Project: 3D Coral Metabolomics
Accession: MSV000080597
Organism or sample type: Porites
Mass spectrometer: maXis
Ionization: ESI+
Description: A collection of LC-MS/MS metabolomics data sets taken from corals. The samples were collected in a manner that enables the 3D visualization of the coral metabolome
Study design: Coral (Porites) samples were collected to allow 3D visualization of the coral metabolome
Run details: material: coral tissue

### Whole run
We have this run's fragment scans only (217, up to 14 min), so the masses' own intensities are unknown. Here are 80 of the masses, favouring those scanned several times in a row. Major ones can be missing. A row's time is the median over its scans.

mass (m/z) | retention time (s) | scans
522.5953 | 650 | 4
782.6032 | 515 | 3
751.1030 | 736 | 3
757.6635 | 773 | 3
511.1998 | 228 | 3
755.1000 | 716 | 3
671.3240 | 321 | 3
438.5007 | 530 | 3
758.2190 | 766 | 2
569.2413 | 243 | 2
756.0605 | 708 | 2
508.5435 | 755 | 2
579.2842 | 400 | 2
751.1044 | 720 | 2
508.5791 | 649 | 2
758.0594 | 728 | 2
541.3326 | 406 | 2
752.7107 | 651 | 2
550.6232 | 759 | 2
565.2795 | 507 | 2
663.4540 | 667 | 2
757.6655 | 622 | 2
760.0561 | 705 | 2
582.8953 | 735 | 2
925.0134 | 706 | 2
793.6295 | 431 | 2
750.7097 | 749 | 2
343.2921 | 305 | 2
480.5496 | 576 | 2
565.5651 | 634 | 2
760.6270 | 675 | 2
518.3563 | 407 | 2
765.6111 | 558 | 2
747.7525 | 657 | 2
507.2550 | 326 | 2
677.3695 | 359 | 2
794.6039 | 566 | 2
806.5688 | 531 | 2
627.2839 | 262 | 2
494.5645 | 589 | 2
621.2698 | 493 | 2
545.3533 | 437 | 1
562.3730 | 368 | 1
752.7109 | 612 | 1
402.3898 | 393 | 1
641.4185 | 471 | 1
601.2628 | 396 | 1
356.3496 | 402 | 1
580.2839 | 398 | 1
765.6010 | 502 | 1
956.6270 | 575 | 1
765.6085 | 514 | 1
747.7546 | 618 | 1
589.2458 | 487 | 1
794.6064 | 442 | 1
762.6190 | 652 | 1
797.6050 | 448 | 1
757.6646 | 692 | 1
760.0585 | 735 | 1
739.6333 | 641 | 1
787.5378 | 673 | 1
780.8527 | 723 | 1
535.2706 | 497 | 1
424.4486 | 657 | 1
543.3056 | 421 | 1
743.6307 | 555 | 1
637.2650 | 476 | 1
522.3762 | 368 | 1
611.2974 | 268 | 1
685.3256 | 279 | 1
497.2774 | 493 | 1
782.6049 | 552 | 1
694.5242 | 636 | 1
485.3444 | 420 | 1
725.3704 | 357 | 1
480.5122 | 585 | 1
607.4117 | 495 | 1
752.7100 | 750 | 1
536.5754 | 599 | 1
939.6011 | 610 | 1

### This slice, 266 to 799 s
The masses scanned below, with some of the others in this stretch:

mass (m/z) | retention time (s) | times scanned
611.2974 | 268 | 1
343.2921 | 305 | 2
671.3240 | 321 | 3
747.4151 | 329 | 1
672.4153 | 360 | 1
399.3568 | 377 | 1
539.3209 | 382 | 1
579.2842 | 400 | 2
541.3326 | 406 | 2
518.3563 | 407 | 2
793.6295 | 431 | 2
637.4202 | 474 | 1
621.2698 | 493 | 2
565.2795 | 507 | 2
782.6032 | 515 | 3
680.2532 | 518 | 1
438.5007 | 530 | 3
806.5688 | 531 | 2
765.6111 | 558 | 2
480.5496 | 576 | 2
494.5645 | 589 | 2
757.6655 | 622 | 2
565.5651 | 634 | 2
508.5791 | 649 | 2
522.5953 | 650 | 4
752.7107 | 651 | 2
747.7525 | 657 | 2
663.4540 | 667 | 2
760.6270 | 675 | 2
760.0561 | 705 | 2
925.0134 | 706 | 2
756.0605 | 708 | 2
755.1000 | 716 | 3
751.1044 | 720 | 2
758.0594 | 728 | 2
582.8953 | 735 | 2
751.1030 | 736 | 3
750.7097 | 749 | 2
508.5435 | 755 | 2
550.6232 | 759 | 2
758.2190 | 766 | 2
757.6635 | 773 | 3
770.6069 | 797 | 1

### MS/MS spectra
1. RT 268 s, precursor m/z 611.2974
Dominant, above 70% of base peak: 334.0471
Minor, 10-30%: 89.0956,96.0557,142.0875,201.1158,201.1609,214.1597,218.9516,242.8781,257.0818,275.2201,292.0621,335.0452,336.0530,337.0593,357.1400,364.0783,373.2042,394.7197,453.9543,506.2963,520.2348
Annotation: Losses from the precursor: C3H9NO2 to 520.2348. Fragments with one fitting formula: 142.0875 C7H12NO2+, 89.0956 C5H13O+. No formula scored well. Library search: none.

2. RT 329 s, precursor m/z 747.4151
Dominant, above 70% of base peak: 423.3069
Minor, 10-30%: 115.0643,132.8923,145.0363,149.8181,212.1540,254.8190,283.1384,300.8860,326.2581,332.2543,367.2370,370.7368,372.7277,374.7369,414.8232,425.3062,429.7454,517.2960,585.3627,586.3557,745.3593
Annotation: Losses from the precursor: C6H10O5 to 585.3627, C12H20O10 to 423.3069. No formula scored well. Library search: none.

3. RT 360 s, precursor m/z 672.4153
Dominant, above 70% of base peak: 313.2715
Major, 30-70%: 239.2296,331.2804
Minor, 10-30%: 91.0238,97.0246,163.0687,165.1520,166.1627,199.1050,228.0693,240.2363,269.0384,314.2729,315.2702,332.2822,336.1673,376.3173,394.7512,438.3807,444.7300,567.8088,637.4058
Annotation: Tentative composition C31H62NO14+. This scan alone may not settle the call.

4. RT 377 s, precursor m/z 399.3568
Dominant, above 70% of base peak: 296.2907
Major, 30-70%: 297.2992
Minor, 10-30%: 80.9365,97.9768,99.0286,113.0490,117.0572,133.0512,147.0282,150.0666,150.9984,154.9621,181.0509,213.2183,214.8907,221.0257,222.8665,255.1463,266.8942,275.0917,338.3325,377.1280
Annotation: Tentative composition C23H47N2O3+. Some main peaks are unassigned, so the spectrum may be mixed.

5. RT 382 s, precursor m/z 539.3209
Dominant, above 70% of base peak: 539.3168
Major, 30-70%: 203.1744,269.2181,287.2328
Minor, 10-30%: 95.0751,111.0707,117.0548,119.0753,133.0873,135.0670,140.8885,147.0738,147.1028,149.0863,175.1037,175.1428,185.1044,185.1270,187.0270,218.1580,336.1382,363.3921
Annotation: Fragments with one fitting formula: 117.0548 C5H9O3+. No formula scored well. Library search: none.

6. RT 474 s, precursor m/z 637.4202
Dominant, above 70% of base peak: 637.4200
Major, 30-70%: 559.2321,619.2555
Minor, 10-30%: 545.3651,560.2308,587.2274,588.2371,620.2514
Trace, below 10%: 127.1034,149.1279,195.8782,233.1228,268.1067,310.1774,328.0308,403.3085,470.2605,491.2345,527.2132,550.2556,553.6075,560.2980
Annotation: Fragments with one fitting formula: 149.1279 C6H17N2O2+. No formula scored well. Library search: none.

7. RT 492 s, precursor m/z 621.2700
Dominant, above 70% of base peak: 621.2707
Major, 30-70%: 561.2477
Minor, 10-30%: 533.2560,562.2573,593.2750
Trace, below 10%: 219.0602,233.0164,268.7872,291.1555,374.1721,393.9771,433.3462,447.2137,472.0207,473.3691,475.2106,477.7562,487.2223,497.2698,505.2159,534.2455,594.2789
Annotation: Losses from the precursor: CO to 593.2750, C2H4O2 to 561.2477. No formula scored well. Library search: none.

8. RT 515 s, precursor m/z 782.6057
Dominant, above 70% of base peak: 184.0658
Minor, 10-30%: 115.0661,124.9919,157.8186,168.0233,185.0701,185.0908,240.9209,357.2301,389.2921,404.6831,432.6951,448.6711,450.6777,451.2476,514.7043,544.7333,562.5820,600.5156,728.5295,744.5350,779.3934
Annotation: Tentatively the lipid PE 40:2 (C45H86NO8P, [M+H-H2O]+). Some main peaks are unassigned, so the spectrum may be mixed.

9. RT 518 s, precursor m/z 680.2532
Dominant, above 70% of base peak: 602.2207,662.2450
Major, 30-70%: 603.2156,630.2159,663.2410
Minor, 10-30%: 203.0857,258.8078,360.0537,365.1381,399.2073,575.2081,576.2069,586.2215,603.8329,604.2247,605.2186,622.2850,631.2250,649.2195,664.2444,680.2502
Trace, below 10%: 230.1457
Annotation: Losses from the precursor: H2O to 662.2450, C2H5NO2 to 605.2186. No formula scored well. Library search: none.

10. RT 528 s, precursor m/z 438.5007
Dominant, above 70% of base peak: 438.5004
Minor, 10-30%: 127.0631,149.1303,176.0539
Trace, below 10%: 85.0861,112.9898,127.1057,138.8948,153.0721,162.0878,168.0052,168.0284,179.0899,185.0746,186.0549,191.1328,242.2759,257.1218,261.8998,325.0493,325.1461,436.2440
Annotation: Tentative composition C30H64N+. This scan alone may not settle the call.

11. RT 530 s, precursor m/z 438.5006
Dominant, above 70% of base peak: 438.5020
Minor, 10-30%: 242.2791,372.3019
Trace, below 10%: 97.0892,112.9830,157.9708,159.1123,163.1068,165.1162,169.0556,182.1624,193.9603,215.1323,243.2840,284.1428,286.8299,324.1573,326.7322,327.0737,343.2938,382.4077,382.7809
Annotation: Tentative composition C30H64N+. This scan alone may not settle the call.

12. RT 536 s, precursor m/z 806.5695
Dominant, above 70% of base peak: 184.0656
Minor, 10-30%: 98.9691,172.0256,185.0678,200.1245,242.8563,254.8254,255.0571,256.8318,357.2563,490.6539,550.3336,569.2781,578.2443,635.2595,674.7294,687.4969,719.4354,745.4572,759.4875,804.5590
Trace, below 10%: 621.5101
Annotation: Tentative composition C46H81NO8P+.

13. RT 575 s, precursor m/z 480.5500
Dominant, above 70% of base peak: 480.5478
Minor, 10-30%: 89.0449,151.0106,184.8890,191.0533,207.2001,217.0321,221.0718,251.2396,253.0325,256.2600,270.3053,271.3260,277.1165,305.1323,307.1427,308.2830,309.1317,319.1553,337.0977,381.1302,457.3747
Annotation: Tentative composition C33H70N+. This scan alone may not settle the call. Some main peaks are unassigned, so the spectrum may be mixed.

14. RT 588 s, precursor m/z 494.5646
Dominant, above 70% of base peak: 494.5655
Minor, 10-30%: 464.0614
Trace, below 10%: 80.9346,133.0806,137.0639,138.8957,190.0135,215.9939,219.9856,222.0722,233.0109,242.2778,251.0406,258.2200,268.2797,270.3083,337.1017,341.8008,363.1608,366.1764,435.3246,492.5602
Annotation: Tentative composition C34H72N+.

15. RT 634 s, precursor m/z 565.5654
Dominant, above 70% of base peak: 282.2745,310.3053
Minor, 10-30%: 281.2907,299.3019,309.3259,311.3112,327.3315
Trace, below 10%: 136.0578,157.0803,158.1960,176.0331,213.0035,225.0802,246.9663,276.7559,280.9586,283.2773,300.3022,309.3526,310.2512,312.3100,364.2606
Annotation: Ion formula C36H73N2O2+; adduct and structure open. This scan alone may not settle the call. Some main peaks are unassigned, so the spectrum may be mixed.

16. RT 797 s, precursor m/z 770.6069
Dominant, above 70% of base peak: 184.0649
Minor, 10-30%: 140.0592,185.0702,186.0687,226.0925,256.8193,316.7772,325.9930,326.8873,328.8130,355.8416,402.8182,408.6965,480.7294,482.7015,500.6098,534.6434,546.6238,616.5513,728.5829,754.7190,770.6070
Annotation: Tentatively the lipid PC O-36:3 (C44H85NO7P, [M]+). Some main peaks are unassigned, so the spectrum may be mixed.

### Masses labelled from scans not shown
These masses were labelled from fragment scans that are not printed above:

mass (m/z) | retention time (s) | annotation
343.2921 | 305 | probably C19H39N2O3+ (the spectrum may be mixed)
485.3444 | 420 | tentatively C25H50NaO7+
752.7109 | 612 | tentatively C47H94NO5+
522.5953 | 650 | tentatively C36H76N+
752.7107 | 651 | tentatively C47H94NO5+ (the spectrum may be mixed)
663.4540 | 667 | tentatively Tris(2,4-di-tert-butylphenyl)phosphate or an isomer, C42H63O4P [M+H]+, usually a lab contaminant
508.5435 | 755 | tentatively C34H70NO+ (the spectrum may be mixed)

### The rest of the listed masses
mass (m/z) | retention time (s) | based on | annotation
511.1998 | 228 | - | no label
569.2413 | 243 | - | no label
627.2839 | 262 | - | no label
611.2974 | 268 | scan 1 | no label
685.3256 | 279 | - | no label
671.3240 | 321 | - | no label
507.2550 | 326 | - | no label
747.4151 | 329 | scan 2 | no label
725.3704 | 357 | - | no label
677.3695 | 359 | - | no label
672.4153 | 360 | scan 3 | tentatively C31H62NO14+
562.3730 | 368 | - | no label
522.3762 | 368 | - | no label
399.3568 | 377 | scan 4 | tentatively C23H47N2O3+ (the spectrum may be mixed)
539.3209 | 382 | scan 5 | no label
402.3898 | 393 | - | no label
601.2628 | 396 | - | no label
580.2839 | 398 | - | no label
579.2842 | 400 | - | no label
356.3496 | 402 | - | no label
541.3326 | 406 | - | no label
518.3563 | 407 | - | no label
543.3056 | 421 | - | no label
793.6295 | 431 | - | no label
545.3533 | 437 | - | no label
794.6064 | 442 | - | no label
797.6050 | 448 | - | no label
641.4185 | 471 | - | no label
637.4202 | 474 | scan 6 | no label
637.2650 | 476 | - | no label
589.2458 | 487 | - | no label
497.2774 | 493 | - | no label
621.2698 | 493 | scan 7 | no label
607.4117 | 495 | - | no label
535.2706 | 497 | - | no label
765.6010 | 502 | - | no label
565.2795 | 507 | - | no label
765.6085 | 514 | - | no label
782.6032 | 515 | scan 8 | tentatively PE 40:2, C45H86NO8P [M+H-H2O]+ (the spectrum may be mixed)
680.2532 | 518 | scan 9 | no label
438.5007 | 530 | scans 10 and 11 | tentatively C30H64N+
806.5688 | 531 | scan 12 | tentatively C46H81NO8P+
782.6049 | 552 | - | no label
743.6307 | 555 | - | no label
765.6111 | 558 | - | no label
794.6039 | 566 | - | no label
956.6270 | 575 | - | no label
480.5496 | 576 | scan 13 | tentatively C33H70N+ (the spectrum may be mixed)
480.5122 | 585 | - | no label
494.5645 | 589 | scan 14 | tentatively C34H72N+
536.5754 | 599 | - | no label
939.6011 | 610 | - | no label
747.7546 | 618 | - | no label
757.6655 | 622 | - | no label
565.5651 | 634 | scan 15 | probably C36H73N2O2+ (the spectrum may be mixed)
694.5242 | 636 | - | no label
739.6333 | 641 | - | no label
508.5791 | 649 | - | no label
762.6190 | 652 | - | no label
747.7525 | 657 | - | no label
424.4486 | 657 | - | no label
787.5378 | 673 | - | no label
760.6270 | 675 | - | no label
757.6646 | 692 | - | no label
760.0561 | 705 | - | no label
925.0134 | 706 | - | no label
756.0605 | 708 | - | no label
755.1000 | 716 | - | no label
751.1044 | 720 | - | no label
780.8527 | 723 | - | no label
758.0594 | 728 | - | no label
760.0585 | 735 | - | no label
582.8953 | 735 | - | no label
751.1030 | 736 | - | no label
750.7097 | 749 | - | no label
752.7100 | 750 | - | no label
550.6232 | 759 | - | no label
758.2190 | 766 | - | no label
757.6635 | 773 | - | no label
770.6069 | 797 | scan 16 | tentatively PC O-36:3, C44H85NO7P [M]+ (the spectrum may be mixed)